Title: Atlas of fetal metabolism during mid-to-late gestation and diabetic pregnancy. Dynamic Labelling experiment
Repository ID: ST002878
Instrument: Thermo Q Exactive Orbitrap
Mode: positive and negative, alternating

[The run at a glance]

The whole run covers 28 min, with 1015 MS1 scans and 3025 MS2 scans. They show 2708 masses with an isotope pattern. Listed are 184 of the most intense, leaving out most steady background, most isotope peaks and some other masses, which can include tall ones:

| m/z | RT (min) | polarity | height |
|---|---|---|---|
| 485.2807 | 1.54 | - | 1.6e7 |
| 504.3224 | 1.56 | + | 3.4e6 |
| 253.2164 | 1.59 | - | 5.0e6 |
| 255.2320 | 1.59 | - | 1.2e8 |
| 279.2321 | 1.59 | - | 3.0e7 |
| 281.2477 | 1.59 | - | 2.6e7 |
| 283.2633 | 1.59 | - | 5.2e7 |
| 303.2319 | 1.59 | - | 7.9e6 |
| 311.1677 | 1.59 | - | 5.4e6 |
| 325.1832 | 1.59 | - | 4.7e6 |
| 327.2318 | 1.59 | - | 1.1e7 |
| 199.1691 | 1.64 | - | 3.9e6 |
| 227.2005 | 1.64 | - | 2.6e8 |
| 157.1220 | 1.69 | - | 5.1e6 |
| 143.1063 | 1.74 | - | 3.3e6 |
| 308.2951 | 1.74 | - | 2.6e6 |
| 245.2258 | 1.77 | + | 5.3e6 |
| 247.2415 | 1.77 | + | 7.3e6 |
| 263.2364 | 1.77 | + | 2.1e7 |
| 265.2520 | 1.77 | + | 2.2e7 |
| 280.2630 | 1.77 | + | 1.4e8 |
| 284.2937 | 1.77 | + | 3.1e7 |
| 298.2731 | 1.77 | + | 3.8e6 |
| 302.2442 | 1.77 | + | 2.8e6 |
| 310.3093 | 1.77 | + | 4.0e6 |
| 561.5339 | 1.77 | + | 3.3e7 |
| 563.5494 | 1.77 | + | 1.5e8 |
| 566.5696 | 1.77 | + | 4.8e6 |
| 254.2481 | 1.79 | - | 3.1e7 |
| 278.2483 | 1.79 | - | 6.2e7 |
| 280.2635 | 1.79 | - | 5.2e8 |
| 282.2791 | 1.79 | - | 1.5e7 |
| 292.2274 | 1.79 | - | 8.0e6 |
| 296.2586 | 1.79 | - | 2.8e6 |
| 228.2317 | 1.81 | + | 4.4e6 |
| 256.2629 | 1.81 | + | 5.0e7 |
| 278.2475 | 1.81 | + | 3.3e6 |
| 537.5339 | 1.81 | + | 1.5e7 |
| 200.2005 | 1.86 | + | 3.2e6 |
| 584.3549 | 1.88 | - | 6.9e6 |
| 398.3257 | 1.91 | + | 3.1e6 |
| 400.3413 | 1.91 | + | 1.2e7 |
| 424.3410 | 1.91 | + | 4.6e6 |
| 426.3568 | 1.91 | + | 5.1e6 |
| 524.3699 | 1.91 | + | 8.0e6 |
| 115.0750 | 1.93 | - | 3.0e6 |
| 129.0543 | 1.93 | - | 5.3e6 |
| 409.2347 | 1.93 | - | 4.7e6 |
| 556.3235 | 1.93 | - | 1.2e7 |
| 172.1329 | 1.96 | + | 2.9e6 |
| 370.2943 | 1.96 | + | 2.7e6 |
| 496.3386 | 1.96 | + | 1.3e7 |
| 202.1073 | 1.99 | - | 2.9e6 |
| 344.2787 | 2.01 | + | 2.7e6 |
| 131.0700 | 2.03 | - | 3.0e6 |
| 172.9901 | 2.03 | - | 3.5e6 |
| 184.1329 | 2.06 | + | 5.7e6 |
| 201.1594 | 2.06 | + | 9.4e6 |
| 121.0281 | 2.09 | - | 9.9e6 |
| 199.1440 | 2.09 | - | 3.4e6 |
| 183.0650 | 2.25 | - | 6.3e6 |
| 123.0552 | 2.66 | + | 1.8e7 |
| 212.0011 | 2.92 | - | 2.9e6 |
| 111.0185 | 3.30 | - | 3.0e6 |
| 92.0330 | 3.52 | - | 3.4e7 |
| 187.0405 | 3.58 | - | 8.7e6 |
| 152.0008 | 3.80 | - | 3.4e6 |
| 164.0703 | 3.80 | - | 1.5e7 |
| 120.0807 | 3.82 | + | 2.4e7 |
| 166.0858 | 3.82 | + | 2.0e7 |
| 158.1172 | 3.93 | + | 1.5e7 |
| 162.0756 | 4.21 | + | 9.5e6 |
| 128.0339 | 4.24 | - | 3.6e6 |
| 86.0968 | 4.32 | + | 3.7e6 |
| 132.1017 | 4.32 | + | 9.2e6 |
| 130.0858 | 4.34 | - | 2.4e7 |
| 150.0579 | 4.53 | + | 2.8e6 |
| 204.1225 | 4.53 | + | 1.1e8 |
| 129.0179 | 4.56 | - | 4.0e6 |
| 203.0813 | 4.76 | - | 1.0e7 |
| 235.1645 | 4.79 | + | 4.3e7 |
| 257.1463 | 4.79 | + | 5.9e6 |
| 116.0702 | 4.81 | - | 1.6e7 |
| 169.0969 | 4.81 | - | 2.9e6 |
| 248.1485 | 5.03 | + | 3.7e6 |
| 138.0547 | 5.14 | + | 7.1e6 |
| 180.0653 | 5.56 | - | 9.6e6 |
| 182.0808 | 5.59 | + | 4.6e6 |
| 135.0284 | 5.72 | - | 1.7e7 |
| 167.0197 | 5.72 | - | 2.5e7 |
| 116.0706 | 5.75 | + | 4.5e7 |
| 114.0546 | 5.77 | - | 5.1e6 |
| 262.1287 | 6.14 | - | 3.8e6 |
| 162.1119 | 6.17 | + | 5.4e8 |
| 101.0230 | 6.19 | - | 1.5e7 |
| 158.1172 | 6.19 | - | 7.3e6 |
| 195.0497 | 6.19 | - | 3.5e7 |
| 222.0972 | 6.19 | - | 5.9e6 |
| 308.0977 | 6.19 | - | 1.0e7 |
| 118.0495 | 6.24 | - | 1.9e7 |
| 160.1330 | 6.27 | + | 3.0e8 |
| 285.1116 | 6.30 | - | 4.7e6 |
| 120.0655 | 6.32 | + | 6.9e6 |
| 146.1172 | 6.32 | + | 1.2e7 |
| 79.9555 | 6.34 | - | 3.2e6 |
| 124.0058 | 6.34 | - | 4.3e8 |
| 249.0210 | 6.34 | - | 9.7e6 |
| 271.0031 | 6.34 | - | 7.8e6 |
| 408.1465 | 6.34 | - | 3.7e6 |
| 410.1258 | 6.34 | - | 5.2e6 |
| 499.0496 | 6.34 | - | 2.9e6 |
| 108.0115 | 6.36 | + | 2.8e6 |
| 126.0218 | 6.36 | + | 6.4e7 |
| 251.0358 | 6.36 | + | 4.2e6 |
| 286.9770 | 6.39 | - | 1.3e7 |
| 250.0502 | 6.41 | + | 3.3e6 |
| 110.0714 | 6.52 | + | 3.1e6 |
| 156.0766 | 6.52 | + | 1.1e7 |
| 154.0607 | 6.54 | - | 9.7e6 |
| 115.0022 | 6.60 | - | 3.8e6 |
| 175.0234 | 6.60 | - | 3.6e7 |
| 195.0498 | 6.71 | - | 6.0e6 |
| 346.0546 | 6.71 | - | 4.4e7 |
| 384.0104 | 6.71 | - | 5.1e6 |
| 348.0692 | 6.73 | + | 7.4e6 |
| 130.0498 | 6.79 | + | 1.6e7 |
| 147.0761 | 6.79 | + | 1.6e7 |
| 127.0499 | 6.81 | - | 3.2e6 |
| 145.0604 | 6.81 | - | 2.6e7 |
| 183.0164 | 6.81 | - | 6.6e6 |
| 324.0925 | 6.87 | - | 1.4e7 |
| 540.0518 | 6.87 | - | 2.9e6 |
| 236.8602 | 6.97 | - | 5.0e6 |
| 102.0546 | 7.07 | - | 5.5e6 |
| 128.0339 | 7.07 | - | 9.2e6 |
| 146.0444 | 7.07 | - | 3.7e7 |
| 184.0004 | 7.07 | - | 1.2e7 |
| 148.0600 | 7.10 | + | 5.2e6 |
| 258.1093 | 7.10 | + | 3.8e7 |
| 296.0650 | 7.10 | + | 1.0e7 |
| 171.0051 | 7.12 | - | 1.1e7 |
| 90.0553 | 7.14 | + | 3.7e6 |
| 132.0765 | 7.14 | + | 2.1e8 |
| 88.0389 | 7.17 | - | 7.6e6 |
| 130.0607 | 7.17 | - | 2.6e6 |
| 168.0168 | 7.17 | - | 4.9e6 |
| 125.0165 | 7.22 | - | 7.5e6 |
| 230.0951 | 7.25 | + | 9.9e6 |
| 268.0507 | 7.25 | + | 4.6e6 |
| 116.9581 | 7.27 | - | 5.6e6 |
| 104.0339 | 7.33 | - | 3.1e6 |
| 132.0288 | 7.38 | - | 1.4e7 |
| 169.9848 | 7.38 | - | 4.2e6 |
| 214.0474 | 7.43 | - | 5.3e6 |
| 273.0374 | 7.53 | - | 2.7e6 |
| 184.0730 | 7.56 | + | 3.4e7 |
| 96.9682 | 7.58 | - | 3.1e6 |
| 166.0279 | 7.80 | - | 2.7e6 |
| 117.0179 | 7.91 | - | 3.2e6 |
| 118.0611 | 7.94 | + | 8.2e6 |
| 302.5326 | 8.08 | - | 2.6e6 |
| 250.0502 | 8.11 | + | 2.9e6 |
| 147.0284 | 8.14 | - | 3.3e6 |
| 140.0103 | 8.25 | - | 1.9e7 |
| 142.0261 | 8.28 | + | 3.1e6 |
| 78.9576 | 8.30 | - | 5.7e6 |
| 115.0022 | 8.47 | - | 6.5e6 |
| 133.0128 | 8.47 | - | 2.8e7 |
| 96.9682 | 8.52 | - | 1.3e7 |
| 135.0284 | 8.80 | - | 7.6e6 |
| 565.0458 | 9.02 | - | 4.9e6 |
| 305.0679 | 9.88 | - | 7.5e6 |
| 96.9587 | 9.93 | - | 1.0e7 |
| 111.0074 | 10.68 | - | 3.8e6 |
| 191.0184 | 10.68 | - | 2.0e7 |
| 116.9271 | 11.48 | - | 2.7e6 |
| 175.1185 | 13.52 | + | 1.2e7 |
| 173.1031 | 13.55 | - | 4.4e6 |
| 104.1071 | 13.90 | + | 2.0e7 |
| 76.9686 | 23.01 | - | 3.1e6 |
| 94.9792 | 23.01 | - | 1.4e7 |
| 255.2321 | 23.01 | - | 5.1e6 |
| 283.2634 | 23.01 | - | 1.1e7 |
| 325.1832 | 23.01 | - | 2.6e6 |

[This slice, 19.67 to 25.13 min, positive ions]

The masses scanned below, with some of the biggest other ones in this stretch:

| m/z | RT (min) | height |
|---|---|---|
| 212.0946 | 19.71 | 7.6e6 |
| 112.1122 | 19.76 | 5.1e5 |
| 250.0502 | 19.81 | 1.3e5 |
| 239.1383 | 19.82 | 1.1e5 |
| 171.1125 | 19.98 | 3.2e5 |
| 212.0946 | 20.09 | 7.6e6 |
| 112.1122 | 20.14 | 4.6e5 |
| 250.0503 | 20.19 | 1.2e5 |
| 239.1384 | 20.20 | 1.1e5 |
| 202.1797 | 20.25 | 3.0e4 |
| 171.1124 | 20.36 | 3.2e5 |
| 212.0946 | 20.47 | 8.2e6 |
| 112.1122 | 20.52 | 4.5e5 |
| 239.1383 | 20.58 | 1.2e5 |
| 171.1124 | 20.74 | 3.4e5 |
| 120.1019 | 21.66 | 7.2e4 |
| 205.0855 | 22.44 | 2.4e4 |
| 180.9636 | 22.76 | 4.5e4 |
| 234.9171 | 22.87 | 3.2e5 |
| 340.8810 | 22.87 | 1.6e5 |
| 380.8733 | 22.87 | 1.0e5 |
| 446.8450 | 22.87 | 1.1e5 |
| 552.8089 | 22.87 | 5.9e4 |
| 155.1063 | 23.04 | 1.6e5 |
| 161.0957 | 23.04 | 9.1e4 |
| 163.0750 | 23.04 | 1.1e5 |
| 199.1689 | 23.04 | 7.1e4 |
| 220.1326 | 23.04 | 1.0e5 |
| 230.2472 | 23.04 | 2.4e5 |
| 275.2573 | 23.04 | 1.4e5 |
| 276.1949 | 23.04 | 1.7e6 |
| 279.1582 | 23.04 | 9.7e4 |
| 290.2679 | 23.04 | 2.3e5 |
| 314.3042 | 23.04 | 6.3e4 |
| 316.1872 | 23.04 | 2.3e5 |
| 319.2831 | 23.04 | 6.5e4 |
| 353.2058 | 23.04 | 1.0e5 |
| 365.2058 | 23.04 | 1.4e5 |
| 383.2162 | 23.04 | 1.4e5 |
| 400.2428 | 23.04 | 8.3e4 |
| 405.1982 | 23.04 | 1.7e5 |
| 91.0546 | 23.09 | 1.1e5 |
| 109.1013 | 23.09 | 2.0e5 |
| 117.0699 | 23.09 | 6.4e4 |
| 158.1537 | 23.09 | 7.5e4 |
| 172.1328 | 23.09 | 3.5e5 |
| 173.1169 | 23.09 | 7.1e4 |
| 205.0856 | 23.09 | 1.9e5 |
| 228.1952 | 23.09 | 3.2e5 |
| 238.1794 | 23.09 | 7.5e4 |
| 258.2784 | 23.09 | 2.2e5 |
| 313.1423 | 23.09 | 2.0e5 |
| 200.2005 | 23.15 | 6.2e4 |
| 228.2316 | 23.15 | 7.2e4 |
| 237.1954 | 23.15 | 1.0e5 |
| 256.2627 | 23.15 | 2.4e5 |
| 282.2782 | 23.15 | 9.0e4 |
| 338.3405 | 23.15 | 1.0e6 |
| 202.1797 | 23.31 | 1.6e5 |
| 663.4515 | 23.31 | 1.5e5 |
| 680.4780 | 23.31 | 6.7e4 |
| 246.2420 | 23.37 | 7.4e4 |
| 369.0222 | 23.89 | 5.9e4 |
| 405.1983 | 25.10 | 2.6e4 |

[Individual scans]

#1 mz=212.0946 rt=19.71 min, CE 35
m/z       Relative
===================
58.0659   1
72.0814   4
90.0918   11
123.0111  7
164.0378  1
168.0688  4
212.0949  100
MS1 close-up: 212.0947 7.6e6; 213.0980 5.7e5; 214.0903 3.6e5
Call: The ion is C7H18NO4S+.

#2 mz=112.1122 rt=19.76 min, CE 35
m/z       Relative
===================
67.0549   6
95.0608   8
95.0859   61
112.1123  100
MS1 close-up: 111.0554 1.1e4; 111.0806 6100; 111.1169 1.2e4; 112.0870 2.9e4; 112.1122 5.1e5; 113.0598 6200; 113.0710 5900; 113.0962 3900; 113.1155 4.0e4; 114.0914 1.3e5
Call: The ion is C7H14N+.

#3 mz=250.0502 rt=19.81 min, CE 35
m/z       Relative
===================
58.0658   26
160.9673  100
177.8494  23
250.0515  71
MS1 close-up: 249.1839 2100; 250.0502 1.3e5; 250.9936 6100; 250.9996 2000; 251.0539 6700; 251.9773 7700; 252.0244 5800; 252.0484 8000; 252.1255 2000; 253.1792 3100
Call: The ion is C7H17KNO4S+. Another ion of the same compound would help confirm this.

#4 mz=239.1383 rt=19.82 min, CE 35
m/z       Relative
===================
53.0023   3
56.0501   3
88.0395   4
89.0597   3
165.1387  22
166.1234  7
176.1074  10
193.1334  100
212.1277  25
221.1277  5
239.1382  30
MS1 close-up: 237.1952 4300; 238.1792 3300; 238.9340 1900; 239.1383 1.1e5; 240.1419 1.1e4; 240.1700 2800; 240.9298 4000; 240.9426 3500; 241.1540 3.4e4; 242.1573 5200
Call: The ion is C12H19N2O3+. Class: Carboxylic acids and derivatives.
Possible structures for C12H18N2O3 [M+H]+ (probability):
- O=C(O)C1C2CNCC(C2)C2CCCC(=O)N21, p=0.04
- 2-amino-6-(2-formyl-5-methylpyrrol-1-yl)hexanoic acid, Cc1ccc(C=O)n1CCCCC(N)C(=O)O (in silico), p=0.04
- O=C(O)C1CC2(CN1)CC1(CCCC1)NC2=O, p=0.03
- none of these, p=0.89

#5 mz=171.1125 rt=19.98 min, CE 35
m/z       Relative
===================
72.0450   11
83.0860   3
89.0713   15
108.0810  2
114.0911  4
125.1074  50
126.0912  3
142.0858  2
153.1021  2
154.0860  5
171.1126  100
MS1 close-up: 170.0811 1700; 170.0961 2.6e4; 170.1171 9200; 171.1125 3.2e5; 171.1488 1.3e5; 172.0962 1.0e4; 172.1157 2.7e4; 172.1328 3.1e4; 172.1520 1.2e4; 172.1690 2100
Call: Assigned product ions: 154.0860 C8H12NO2+, 125.1074 C7H13N2+, 89.0713 C3H9N2O+, 72.0450 C3H6NO+. The ion is C8H15N2O2+.

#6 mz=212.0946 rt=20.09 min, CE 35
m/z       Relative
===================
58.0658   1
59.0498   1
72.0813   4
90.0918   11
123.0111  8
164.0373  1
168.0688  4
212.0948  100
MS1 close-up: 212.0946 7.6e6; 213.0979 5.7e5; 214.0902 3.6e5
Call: Fragment formulas: 168.0688 C5H14NO3S+, 123.0111 C3H7O3S+, 90.0918 C4H12NO+, 72.0813 C4H10N+. The ion is C7H18NO4S+. Class: Organic sulfonic acids and derivatives.

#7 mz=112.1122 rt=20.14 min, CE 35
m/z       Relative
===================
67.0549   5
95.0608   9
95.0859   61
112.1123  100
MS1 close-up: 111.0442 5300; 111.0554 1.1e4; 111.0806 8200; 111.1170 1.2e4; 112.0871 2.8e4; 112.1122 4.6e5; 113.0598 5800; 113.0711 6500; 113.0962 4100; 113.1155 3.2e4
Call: The ion is C7H14N+.

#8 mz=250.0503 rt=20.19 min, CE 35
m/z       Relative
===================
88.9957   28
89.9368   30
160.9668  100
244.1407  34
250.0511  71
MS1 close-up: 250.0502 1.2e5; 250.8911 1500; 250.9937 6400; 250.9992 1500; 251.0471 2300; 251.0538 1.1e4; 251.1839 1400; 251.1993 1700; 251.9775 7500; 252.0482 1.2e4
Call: The ion is C7H17KNO4S+. Another ion of the same compound would help confirm this.

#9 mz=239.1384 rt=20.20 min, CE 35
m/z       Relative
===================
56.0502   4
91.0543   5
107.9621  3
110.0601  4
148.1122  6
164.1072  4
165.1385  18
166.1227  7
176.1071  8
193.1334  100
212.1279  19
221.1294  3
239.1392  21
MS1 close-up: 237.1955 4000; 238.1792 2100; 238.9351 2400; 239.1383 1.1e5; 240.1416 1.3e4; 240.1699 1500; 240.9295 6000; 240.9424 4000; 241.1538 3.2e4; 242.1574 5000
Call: Peaks explained: 212.1279 C11H18NO3+, 193.1334 C11H17N2O+. The ion is C12H19N2O3+. Class: Carboxylic acids and derivatives.
Possible structures for C12H18N2O3 [M+H]+ (probability):
- O=C(O)C1C2CNCC(C2)C2CCCC(=O)N21, p=0.04
- 2-amino-6-(2-formyl-5-methylpyrrol-1-yl)hexanoic acid, Cc1ccc(C=O)n1CCCCC(N)C(=O)O (in silico), p=0.04
- O=C(O)C1CC2(CN1)CC1(CCCC1)NC2=O, p=0.03
- none of these, p=0.89

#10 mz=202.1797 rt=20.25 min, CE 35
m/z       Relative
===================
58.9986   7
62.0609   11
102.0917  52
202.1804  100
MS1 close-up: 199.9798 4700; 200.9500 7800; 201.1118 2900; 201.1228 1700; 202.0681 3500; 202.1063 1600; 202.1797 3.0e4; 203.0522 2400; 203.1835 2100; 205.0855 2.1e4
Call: The ion is C11H24NO2+.
Possible structures for C11H23NO2 [M+H]+ (probability):
- 4-Hydroxy-1-(2-hydroxyethyl)-2,2,6,6-tetramethylpiperidine, CC1(C)CC(O)CC(C)(C)N1CCO, p=0.35
- none of these, p=0.65

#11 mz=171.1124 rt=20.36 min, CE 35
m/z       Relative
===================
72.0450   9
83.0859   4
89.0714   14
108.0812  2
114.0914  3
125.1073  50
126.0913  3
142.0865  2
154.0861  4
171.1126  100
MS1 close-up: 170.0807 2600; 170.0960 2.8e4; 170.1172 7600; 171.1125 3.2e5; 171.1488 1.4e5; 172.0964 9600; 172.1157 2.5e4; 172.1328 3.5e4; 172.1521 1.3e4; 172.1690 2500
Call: The ion is C8H15N2O2+.

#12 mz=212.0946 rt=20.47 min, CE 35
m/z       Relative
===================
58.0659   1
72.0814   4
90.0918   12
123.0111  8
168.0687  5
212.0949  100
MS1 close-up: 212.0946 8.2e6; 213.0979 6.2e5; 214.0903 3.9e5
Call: Fragments: 168.0687 C5H14NO3S+, 123.0111 C3H7O3S+, 90.0918 C4H12NO+. The ion is C7H18NO4S+. Class: Organic sulfonic acids and derivatives.

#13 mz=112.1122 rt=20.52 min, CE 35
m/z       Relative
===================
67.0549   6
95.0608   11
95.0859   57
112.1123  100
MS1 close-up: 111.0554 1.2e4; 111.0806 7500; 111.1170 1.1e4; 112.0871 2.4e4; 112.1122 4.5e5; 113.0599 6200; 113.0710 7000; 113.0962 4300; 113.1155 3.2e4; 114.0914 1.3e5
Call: The ion is C7H14N+.

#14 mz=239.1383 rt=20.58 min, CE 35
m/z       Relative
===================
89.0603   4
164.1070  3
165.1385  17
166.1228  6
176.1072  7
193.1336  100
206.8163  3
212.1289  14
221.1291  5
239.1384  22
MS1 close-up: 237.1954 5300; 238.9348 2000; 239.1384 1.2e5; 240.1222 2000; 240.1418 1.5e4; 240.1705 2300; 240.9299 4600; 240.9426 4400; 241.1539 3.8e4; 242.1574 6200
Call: The ion is C12H19N2O3+. Class: Carboxylic acids and derivatives.
Possible structures for C12H18N2O3 [M+H]+ (probability):
- O=C(O)C1C2CNCC(C2)C2CCCC(=O)N21, p=0.04
- 2-amino-6-(2-formyl-5-methylpyrrol-1-yl)hexanoic acid, Cc1ccc(C=O)n1CCCCC(N)C(=O)O (in silico), p=0.04
- O=C(O)C1CC2(CN1)CC1(CCCC1)NC2=O, p=0.03
- none of these, p=0.89

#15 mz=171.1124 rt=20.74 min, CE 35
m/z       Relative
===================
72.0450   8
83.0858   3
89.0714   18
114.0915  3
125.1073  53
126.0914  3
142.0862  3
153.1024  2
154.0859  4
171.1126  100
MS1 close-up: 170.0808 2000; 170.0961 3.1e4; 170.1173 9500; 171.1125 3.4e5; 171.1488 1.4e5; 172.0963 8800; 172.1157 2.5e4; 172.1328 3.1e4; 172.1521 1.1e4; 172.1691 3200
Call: The ion is C8H15N2O2+.

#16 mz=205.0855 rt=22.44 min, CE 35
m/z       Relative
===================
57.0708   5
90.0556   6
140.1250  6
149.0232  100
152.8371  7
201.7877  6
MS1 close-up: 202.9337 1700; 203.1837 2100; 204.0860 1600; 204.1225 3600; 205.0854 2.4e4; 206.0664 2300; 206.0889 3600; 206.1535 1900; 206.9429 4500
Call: Neutral losses: C4H8 to 149.0232. Assigned product ions: 149.0232 C8H5O3+, 57.0708 C4H9+. The ion is C12H13O3+.

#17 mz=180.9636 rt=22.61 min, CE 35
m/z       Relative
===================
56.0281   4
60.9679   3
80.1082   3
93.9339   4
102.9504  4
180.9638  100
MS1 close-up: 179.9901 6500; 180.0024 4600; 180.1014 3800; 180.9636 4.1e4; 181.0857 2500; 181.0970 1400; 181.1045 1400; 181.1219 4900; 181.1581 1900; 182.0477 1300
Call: Reads as inorganic or metal-containing ion.

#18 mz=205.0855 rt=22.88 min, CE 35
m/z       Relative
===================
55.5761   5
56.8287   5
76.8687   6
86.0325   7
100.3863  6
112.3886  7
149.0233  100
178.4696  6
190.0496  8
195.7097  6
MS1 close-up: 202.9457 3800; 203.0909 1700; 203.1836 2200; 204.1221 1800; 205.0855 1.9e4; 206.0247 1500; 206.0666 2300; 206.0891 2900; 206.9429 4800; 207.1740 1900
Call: Neutral losses: C4H8 to 149.0233. The ion is C12H13O3+.
Possible structures for C12H14O4 [M+H-H2O]+ (probability):
- Monobutyl phthalate, CCCCOC(=O)c1ccccc1C(=O)O, p=0.14
- none of these, p=0.86

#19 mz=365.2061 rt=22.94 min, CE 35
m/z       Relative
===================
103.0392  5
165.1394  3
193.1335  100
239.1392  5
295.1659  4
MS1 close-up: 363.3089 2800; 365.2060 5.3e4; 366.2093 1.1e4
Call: Ion C19H29N2O5+; neutral C19H28N2O5, RDBE 7; structure open.

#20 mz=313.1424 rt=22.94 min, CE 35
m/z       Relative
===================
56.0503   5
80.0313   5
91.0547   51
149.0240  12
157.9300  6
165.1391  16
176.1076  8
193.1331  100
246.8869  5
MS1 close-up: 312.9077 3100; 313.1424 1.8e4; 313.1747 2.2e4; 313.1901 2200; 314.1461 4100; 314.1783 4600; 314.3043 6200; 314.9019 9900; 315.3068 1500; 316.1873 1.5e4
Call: Ion formula probably C19H21O4+. This spectrum alone may not be enough to confirm it. Much of the strong signal is not assigned to this ion. The spectrum may be mixed.

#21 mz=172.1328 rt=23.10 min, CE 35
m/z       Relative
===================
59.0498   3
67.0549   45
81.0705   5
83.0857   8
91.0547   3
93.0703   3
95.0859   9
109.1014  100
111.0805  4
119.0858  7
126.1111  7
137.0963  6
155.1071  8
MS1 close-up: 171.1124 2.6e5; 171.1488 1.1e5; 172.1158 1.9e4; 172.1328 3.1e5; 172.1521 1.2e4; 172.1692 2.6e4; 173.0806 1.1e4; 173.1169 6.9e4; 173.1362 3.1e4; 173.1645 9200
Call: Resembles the [M+H]+ spectrum of FA 9:2 (m/z 155.1067); the precursor differs by +H3N. Ion formula C9H18NO2+. Probably ammonia added, most simply the ammonium adduct of the same compound; the site is not known. The scaffold is a hypothesis.

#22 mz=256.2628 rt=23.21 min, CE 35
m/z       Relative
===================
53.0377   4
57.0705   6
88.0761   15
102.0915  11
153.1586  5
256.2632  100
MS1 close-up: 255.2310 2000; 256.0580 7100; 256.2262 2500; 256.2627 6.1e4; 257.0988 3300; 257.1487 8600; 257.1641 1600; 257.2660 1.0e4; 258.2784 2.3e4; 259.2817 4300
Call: Assigned product ions: 102.0915 C5H12NO+, 88.0761 C4H10NO+, 57.0705 C4H9+. The ion is C16H34NO+.

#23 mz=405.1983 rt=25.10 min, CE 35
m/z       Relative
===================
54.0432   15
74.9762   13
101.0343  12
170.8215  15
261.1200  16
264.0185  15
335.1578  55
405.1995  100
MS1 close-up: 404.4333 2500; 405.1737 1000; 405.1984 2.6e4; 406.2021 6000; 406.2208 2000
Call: Low-mass fragments fit 101.0343 C3H5N2O2+. Ranked ion formulas (unconfirmed): C19H30N2NaO6+, score 0.19. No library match.

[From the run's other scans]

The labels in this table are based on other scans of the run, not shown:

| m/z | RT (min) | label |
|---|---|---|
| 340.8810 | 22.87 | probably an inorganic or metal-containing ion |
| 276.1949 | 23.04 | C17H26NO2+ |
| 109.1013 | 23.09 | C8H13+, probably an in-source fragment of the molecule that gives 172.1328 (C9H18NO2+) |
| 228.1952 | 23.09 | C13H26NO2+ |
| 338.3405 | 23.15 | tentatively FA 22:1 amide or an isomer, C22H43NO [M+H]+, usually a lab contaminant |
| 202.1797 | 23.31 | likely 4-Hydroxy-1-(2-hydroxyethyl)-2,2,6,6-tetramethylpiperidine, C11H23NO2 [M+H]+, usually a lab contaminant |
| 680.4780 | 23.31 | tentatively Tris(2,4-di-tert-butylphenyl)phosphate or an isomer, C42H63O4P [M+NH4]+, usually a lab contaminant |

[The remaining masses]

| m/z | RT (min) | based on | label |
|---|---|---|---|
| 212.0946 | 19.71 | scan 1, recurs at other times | C7H18NO4S+ (perhaps background, or a peak's tail) |
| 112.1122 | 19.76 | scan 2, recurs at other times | C7H14N+ (perhaps background, or a peak's tail) |
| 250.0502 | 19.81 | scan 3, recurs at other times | probably C7H17KNO4S+ (perhaps background, or a peak's tail) |
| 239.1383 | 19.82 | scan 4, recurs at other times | C12H19N2O3+ (perhaps background, or a peak's tail) |
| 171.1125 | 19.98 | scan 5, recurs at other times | C8H15N2O2+ (perhaps background, or a peak's tail) |
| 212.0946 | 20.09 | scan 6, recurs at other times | C7H18NO4S+ (perhaps background, or a peak's tail) |
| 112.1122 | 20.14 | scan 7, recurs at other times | C7H14N+ (perhaps background, or a peak's tail) |
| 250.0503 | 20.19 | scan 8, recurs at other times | probably C7H17KNO4S+ (perhaps background, or a peak's tail) |
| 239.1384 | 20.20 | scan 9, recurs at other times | C12H19N2O3+ (perhaps background, or a peak's tail) |
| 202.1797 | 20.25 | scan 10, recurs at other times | C11H24NO2+ (perhaps background, or a peak's tail) |
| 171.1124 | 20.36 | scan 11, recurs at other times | C8H15N2O2+ (perhaps background, or a peak's tail) |
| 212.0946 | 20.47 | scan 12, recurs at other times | C7H18NO4S+ (perhaps background, or a peak's tail) |
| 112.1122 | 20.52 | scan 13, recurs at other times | C7H14N+ (perhaps background, or a peak's tail) |
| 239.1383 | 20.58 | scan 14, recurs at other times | C12H19N2O3+ (perhaps background, or a peak's tail) |
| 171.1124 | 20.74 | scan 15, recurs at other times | C8H15N2O2+ (perhaps background, or a peak's tail) |
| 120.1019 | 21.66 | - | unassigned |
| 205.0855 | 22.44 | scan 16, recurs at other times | C12H13O3+ (perhaps background, or a peak's tail) |
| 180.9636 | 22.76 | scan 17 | probably an inorganic or metal-containing ion |
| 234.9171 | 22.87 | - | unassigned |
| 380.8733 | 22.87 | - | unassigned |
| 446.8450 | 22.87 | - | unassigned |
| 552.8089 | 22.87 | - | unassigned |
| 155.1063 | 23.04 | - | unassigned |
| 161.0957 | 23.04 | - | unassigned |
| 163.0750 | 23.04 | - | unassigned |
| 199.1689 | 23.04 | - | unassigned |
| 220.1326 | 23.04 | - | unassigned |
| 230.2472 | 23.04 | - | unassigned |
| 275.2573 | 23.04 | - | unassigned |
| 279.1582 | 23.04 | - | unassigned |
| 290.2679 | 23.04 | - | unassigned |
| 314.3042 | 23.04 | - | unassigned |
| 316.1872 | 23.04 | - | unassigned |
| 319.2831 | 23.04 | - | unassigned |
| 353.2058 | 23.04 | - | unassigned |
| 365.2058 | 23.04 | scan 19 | C19H29N2O5+ |
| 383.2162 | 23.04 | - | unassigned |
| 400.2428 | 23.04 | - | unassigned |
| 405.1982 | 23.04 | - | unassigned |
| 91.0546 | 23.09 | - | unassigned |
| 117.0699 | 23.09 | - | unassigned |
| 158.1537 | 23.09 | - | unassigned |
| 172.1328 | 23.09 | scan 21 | C9H18NO2+ |
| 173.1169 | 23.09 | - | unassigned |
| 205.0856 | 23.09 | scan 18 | C12H13O3+ |
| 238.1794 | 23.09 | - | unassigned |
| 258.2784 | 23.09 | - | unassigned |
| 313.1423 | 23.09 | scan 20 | tentatively C19H21O4+ (the spectrum may be mixed) |
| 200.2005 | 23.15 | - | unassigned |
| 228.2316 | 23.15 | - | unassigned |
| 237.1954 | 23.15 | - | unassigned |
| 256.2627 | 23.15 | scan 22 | C16H34NO+ |
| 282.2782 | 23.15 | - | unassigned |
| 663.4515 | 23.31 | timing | probably [M+H]+ of the molecule that gives 680.4780 (tentatively Tris(2,4-di-tert-butylphenyl)phosphate or an isomer), usually a lab contaminant |
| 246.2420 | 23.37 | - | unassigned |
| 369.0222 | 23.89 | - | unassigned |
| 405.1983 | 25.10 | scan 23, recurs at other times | unassigned (perhaps background, or a peak's tail) |

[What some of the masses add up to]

- At 23.31 min, 2 masses probably come from one molecule, tentatively Tris(2,4-di-tert-butylphenyl)phosphate or an isomer (C42H63O4P), usually a lab contaminant: 680.4780 [M+NH4]+ and 663.4515 [M+H]+.